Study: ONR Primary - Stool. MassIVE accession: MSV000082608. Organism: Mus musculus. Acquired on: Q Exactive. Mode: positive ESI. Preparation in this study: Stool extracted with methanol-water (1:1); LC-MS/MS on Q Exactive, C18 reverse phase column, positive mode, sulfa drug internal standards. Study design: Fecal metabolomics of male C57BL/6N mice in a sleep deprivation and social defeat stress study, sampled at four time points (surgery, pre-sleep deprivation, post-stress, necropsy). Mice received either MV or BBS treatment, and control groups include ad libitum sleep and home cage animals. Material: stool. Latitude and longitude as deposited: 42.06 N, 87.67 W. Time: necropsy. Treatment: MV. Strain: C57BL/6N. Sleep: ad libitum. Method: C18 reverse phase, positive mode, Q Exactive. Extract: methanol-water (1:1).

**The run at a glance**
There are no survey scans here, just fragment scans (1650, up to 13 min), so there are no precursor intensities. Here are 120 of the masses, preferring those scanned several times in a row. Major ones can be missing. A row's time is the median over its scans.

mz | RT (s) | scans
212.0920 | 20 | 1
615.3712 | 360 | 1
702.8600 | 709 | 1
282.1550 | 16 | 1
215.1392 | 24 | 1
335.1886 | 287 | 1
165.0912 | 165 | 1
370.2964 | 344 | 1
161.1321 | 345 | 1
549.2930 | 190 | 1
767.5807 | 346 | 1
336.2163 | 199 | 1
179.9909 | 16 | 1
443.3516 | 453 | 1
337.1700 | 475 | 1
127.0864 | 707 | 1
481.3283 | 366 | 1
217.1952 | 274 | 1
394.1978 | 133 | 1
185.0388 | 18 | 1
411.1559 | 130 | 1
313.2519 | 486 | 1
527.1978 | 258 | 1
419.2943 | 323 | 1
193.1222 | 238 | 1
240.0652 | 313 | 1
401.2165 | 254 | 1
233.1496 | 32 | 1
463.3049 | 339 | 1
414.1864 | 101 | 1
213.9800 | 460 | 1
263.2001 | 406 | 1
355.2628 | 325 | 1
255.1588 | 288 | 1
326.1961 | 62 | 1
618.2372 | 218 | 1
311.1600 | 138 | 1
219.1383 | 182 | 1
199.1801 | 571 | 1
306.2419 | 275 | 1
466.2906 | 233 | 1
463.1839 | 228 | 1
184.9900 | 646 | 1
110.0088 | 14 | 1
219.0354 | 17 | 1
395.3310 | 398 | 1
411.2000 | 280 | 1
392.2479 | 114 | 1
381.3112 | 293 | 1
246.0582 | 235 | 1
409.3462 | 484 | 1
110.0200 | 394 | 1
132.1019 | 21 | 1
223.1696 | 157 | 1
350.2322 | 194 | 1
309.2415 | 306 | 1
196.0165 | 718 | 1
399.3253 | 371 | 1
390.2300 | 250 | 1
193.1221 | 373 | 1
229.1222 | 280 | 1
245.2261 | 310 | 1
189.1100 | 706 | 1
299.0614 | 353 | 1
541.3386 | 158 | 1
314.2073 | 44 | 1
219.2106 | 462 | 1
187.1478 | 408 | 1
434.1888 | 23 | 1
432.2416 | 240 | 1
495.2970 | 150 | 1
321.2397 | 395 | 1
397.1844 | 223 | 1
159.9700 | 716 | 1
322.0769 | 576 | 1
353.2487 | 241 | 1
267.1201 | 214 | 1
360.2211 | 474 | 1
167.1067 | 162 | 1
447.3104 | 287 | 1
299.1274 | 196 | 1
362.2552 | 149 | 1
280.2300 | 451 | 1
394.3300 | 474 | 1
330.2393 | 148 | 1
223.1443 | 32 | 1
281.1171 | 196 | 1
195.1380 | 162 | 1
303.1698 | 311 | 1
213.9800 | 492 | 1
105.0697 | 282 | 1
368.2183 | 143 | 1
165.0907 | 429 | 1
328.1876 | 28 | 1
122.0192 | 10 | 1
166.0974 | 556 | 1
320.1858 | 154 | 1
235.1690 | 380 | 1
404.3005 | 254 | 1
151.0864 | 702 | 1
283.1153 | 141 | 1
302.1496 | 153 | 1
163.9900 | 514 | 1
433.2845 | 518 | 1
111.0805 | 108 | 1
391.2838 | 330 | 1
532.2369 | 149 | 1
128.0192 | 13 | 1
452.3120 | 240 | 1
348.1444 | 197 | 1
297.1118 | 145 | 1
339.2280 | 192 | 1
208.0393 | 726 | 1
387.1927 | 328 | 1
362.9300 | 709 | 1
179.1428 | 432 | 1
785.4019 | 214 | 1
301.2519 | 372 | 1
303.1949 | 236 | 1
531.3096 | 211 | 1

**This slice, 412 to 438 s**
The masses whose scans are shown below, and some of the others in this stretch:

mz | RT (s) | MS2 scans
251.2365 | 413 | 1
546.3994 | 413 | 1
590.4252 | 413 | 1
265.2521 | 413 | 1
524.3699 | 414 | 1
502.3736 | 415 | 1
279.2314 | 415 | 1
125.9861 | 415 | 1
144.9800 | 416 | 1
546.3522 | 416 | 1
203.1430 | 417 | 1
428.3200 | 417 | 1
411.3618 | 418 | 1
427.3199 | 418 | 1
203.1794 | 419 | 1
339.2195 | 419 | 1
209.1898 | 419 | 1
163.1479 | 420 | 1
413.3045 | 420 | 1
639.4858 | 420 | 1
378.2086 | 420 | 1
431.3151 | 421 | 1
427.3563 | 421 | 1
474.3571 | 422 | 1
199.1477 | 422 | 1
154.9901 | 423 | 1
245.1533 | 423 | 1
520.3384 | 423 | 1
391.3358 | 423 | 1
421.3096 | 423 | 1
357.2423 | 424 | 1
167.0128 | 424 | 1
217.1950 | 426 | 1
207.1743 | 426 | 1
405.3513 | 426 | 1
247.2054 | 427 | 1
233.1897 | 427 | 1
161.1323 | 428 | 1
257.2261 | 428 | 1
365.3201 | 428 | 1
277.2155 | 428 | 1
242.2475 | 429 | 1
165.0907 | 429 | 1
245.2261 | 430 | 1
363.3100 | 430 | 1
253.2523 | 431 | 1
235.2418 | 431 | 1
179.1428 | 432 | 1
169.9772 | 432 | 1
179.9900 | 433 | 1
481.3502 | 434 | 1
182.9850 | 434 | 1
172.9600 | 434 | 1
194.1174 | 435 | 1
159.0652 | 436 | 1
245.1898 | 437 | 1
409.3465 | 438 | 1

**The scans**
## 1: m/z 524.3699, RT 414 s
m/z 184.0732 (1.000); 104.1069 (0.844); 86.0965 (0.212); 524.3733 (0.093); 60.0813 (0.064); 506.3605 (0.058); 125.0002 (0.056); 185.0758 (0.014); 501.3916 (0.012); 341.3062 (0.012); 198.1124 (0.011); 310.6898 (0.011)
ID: lysophosphatidylcholine; LPC 18:0; C26H54NO7P; [M+H]+. The spectrum gives chain length, not branching or attachment site.
Assigned peaks:
m/z 60.0813 C3H10N+
m/z 86.0965 C5H12N+
m/z 104.1069 C5H14NO+
m/z 125.0002 C2H6O4P+
m/z 184.0732 C5H15NO4P+
m/z 506.3605 C26H53NO6P+
m/z 524.3733 precursor

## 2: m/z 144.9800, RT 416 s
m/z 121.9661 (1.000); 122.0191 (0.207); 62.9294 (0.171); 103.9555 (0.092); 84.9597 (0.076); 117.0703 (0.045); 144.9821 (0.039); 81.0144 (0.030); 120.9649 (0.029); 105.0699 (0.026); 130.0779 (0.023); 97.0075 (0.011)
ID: Likely inorganic or metal-containing ion.

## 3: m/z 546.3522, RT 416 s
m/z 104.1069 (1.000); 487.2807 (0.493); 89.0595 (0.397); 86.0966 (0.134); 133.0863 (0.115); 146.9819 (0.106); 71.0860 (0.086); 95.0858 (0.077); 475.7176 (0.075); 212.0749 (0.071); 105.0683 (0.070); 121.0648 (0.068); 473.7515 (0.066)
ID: Comes out with scan 1, and the two masses fit one molecule, C26H54NO7P, as [M+H]+ there and [M+Na]+ here. Tentative: LPC 18:0 (C26H54NO7P, [M+Na]+). Branching and the place of the chain on the backbone are not determined.
Assigned peaks:
m/z 86.0966 C5H12N+
m/z 104.1069 C5H14NO+
m/z 121.0648 C8H9O+
m/z 146.9819 C2H5NaO4P+
m/z 487.2807 C23H45NaO7P+

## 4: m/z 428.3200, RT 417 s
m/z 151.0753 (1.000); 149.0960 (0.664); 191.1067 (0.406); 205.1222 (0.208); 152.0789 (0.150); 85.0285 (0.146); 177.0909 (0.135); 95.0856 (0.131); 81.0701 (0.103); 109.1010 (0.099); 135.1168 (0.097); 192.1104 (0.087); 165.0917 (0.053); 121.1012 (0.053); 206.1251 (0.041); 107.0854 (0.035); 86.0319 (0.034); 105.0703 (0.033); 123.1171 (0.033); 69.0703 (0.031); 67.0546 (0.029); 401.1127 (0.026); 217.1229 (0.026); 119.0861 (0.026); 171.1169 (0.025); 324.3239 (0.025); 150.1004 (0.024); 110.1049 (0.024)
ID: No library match. Candidate ion formulas, none certain: C24H46NO3S+ 0.19. Fragments with one fitting formula: 165.0917 C10H13O2+, 149.0960 C10H13O+, 135.1168 C10H15+, 121.1012 C9H13+, 109.1010 C8H13+, 95.0856 C7H11+, 85.0285 C4H5O2+, 81.0701 C6H9+.

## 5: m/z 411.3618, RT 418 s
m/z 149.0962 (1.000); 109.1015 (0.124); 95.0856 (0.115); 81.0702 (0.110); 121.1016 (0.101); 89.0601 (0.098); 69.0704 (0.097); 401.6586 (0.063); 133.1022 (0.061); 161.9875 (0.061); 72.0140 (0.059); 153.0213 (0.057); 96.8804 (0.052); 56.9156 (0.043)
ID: C29H47O+; most likely C29H46O as [M+H]+. No structure assigned. Likely class: Prenol lipids.
Chance of each structure for C29H46O [M+H]+:
CC(C)=CCCC(C)CCCC(C)=CCCC1(C)CCc2cc(C)c(C)c(C)c2O1 0.13
CC(C)=CCCC(C)=CCCC(C)CCCC1(C)CCc2c(C)cc(C)c(C)c2O1 (in silico) 0.07
none of these 0.80
Assigned peaks:
m/z 69.0704 C5H9+
m/z 81.0702 C6H9+
m/z 95.0856 C7H11+
m/z 109.1015 C8H13+
m/z 121.1016 C9H13+
m/z 133.1022 C10H13+
m/z 149.0962 C10H13O+

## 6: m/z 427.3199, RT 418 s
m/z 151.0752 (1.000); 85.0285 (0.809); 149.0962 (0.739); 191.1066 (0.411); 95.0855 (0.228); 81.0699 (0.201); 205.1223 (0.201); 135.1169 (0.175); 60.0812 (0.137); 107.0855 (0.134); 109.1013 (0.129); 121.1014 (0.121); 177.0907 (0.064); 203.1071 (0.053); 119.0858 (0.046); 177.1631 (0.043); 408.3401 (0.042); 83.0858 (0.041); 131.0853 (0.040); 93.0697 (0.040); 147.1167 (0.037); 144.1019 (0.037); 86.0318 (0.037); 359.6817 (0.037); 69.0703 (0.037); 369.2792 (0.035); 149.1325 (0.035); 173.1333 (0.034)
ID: C28H43O3+; most likely C28H42O3 as [M+H]+. No structure assigned.
Assigned peaks:
m/z 81.0699 C6H9+
m/z 83.0858 C6H11+
m/z 85.0285 C4H5O2+
m/z 93.0697 C7H9+
m/z 95.0855 C7H11+
m/z 107.0855 C8H11+
m/z 109.1013 C8H13+
m/z 119.0858 C9H11+
m/z 121.1014 C9H13+
m/z 131.0853 C10H11+
m/z 135.1169 C10H15+
m/z 149.0962 C10H13O+
m/z 151.0752 C9H11O2+
m/z 177.0907 C11H13O2+
m/z 177.1631 C13H21+
m/z 191.1066 C12H15O2+
m/z 203.1071 C13H15O2+
m/z 205.1223 C13H17O2+

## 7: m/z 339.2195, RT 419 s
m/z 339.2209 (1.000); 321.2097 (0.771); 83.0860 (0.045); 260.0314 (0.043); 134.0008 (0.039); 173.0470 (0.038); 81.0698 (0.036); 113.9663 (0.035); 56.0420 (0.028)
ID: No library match. Candidate ion formulas, none certain: C18H32N2O2P+ 0.11. Losses from the precursor: H2O to 321.2097. Fragments with one fitting formula: 83.0860 C6H11+.

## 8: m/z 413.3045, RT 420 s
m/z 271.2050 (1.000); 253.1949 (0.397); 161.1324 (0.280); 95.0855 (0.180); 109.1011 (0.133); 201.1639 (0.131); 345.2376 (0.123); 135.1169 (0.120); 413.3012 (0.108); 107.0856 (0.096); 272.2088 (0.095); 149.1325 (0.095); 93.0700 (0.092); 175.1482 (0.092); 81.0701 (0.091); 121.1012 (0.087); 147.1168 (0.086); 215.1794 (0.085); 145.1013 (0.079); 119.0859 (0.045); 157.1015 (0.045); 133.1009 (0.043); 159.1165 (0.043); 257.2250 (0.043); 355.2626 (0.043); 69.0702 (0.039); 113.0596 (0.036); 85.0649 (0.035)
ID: C27H41O3+; most likely C27H40O3 as [M+H]+. No structure assigned.
Chance of each structure for C27H40O3 [M+H]+:
C=C1CCC2(OC1)OC1CC3C4CC=C5CCCC(O)C5(C)C4CCC3(C)C1C2C 0.10
C=C1CCC2(OC1)OC1CC3C4CCC5CC(=O)CCC5(C)C4CCC3(C)C1C2C (in silico) 0.05
none of these 0.85
Assigned peaks:
m/z 81.0701 C6H9+
m/z 93.0700 C7H9+
m/z 95.0855 C7H11+
m/z 107.0856 C8H11+
m/z 109.1011 C8H13+
m/z 119.0859 C9H11+
m/z 121.1012 C9H13+
m/z 133.1009 C10H13+
m/z 135.1169 C10H15+
m/z 145.1013 C11H13+
m/z 147.1168 C11H15+
m/z 149.1325 C11H17+
m/z 157.1015 C12H13+
m/z 159.1165 C12H15+
m/z 161.1324 C12H17+
m/z 175.1482 C13H19+
m/z 201.1639 C15H21+
m/z 215.1794 C16H23+
m/z 253.1949 C19H25+
m/z 271.2050 C19H27O+
m/z 355.2626 C24H35O2+
m/z 413.3012 precursor

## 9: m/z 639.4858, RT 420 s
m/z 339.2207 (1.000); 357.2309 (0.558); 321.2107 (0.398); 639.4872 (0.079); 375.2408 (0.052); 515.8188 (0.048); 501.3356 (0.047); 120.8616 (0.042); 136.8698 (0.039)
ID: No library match. Candidate ion formulas, none certain: C34H73O6P2+ 0.20.

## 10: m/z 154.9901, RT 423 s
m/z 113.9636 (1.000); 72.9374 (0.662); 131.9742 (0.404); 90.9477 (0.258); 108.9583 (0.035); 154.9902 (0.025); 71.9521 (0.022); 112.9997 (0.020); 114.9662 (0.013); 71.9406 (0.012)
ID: Likely inorganic or metal-containing ion.

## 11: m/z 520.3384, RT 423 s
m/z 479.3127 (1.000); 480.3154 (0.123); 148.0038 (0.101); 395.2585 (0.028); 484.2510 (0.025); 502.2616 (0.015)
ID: Best ion formula, uncertain: C26H51NO7P+. Likely class: Glycerophospholipids. A better scan would help confirm this.
Assigned peaks:
m/z 479.3127 C24H48O7P+

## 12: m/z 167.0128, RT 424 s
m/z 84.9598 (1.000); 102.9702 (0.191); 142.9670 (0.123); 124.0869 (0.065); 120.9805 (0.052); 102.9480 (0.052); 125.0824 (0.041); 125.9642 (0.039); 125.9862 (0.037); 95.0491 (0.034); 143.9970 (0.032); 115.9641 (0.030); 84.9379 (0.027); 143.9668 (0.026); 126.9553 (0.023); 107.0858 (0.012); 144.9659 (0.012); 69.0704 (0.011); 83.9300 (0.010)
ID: Likely inorganic or metal-containing ion.

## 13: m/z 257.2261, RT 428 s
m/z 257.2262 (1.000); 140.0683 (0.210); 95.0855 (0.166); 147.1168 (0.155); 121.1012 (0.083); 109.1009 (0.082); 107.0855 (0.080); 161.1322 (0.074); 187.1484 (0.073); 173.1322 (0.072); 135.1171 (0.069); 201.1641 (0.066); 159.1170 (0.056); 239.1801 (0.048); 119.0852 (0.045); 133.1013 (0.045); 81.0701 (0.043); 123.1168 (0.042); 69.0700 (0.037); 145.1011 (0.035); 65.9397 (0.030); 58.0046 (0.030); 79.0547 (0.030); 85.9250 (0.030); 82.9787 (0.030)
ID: The ion is C19H29+.
Assigned peaks:
m/z 69.0700 C5H9+
m/z 79.0547 C6H7+
m/z 81.0701 C6H9+
m/z 95.0855 C7H11+
m/z 107.0855 C8H11+
m/z 109.1009 C8H13+
m/z 119.0852 C9H11+
m/z 121.1012 C9H13+
m/z 123.1168 C9H15+
m/z 133.1013 C10H13+
m/z 135.1171 C10H15+
m/z 145.1011 C11H13+
m/z 147.1168 C11H15+
m/z 159.1170 C12H15+
m/z 161.1322 C12H17+
m/z 173.1322 C13H17+
m/z 187.1484 C14H19+
m/z 201.1641 C15H21+
m/z 257.2262 precursor

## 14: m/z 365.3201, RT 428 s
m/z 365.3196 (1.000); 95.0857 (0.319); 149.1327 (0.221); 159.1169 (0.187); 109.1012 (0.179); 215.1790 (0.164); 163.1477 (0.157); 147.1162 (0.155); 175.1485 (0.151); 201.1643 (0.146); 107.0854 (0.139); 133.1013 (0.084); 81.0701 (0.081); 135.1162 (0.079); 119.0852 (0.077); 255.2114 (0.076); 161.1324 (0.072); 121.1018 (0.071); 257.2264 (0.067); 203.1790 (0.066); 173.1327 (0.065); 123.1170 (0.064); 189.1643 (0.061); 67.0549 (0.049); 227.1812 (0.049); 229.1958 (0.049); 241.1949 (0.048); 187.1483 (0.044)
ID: Best ion formula, uncertain: C27H41+.
Assigned peaks:
m/z 67.0549 C5H7+
m/z 81.0701 C6H9+
m/z 95.0857 C7H11+
m/z 107.0854 C8H11+
m/z 109.1012 C8H13+
m/z 119.0852 C9H11+
m/z 121.1018 C9H13+
m/z 123.1170 C9H15+
m/z 133.1013 C10H13+
m/z 135.1162 C10H15+
m/z 147.1162 C11H15+
m/z 149.1327 C11H17+
m/z 159.1169 C12H15+
m/z 161.1324 C12H17+
m/z 163.1477 C12H19+
m/z 173.1327 C13H17+
m/z 175.1485 C13H19+
m/z 187.1483 C14H19+
m/z 189.1643 C14H21+
m/z 201.1643 C15H21+
m/z 203.1790 C15H23+
m/z 215.1790 C16H23+
m/z 229.1958 C17H25+
m/z 241.1949 C18H25+
m/z 255.2114 C19H27+
m/z 257.2264 C19H29+
m/z 365.3196 precursor

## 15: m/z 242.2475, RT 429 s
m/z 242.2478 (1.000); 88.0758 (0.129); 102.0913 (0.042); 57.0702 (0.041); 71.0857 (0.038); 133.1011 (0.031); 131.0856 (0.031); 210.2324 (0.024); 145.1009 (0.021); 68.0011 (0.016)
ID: C15H32NO+; most likely C15H31NO as [M+H]+. No structure assigned.
Chance of each structure for C15H31NO [M+H]+:
Pentadecanamide, CCCCCCCCCCCCCCC(N)=O 0.19
4-undecylmorpholine, CCCCCCCCCCCN1CCOCC1 0.18
none of these 0.63
Assigned peaks:
m/z 57.0702 C4H9+
m/z 71.0857 C5H11+
m/z 88.0758 C4H10NO+
m/z 102.0913 C5H12NO+
m/z 242.2478 precursor

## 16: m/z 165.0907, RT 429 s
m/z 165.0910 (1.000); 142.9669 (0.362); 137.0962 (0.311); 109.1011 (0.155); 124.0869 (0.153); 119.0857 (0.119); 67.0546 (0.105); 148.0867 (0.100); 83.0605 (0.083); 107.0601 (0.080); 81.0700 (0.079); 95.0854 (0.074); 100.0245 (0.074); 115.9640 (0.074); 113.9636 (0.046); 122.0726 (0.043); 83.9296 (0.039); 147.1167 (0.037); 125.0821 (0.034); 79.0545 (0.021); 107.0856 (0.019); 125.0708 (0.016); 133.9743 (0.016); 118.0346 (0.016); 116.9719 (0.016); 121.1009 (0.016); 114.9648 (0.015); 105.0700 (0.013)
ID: The ion is C10H13O2+.

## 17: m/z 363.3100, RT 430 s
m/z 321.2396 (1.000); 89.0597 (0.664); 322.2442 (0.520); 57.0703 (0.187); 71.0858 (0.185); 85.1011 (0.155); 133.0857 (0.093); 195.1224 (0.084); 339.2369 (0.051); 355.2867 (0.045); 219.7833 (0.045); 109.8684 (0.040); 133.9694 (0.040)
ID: The ion is C20H43O5+. Some main peaks are unassigned, so the spectrum may be mixed.

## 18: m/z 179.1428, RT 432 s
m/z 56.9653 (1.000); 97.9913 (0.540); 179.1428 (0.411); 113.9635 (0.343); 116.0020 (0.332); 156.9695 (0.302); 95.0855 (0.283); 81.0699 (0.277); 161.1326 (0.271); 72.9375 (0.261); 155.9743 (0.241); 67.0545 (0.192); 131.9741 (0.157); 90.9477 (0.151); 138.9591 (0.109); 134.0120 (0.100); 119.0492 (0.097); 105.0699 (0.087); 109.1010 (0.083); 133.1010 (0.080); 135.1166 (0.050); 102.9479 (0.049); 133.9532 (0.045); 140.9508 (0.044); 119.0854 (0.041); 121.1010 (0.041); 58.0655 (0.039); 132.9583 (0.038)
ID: The ion is C12H19O+. Some main peaks are unassigned, so the spectrum may be mixed.

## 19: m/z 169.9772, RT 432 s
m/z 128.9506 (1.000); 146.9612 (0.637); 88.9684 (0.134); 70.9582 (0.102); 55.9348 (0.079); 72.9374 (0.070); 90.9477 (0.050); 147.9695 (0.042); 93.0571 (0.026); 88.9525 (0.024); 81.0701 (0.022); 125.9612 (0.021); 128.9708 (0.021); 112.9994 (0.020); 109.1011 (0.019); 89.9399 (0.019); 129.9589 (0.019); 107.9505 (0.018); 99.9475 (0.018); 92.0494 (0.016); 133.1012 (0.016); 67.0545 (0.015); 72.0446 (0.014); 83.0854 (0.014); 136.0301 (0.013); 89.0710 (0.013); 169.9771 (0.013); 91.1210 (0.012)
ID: Likely inorganic or metal-containing ion.

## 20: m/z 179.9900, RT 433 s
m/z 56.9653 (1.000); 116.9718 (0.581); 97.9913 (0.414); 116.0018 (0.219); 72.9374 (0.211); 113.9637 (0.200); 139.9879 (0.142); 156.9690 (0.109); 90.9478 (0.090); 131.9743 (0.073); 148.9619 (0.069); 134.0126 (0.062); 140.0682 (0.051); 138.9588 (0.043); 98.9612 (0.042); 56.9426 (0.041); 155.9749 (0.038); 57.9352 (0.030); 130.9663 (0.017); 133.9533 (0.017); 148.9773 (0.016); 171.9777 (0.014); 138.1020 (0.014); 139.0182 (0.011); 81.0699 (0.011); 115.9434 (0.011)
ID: Likely inorganic or metal-containing ion.

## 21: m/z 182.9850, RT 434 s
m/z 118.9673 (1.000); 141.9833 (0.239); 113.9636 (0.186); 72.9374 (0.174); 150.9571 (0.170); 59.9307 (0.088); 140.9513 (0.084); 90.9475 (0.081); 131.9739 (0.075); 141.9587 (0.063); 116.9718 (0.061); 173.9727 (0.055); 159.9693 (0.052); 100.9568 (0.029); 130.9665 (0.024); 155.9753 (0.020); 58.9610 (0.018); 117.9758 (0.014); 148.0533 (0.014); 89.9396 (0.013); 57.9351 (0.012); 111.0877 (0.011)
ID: Likely inorganic or metal-containing ion.

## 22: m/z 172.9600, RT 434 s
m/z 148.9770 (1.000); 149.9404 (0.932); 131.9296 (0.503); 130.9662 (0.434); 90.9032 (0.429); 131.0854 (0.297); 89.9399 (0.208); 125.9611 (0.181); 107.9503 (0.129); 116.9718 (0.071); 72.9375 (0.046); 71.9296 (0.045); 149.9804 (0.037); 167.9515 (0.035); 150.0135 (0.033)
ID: Likely inorganic or metal-containing ion.

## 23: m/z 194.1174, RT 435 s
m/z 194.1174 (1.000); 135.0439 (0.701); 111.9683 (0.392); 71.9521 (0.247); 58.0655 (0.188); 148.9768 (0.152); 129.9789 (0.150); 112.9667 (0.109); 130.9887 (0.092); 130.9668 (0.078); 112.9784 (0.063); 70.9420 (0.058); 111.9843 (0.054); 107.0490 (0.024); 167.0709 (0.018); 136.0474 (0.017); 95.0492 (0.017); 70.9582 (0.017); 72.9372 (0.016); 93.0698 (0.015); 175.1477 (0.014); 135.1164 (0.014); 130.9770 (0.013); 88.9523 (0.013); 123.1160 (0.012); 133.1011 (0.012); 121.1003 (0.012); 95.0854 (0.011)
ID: Tentatively (4-carboxyphenyl)methyl-trimethylazanium, C[N+](C)(C)Cc1ccc(C(=O)O)cc1 (C11H16NO2, [M]+).

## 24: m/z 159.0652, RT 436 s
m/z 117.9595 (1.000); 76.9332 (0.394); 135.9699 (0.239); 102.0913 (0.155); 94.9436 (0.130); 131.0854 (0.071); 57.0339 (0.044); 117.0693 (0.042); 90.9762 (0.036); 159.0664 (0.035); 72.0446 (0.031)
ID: Likely inorganic or metal-containing ion. A better scan would help confirm this.

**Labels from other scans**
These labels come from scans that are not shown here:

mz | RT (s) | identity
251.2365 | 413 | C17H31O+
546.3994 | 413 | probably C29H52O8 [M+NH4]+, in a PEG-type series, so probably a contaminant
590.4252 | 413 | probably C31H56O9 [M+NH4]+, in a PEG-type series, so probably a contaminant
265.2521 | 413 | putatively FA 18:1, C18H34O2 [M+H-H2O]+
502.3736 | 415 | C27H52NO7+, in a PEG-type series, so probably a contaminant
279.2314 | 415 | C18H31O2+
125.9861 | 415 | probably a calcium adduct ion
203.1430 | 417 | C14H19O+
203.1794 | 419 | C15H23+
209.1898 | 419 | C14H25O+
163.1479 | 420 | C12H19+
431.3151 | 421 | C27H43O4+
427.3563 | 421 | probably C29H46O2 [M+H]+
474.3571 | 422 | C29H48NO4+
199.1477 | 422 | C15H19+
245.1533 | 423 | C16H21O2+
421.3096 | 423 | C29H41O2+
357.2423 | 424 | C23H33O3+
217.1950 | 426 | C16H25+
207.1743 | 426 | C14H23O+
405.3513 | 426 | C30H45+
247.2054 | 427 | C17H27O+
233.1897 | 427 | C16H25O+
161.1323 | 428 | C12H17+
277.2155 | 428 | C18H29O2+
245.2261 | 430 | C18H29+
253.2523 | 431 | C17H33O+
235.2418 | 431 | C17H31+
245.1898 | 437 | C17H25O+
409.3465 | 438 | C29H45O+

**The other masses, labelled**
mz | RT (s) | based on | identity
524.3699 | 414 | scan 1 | LPC 18:0, C26H54NO7P [M+H]+
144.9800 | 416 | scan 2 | probably an inorganic or metal-containing ion
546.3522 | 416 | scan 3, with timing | probably [M+Na]+ of the molecule that gives 524.3699 (LPC 18:0)
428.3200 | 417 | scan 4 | unknown
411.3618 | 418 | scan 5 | probably C29H46O [M+H]+
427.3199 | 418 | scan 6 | probably C28H42O3 [M+H]+
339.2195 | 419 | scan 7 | unknown
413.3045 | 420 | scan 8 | probably C27H40O3 [M+H]+
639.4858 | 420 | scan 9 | unknown
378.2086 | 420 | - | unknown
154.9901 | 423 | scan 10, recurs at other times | probably an inorganic or metal-containing ion (perhaps background, or a peak's tail)
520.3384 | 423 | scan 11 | tentatively C26H51NO7P+
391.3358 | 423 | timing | probably [M+H-2H2O]+ of the molecule that gives 427.3563 (C29H46O2)
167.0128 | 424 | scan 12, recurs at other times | probably an inorganic or metal-containing ion (perhaps background, or a peak's tail)
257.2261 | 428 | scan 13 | C19H29+
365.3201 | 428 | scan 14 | tentatively C27H41+
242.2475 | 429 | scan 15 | probably C15H31NO [M+H]+
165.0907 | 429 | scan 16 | probably C10H13O2+
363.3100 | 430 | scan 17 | probably C20H43O5+ (the spectrum may be mixed)
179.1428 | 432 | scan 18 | probably C12H19O+ (the spectrum may be mixed)
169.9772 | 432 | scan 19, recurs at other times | probably an inorganic or metal-containing ion (perhaps background, or a peak's tail)
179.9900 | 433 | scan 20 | probably an inorganic or metal-containing ion
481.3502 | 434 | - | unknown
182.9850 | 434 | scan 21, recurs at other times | probably an inorganic or metal-containing ion (perhaps background, or a peak's tail)
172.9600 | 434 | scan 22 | probably an inorganic or metal-containing ion
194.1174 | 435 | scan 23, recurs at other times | tentatively (4-carboxyphenyl)methyl-trimethylazanium, C11H16NO2 [M]+, usually a lab contaminant (perhaps background, or a peak's tail)
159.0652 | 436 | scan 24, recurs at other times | probably an inorganic or metal-containing ion (perhaps background, or a peak's tail)

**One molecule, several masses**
- At 414 s, 2 masses probably come from one molecule, LPC 18:0 (C26H54NO7P): 524.3699 [M+H]+ and 546.3522 [M+Na]+.
- At 421 s, 2 masses probably come from one molecule, C29H46O2: 427.3563 [M+H]+ and 391.3358 [M+H-2H2O]+.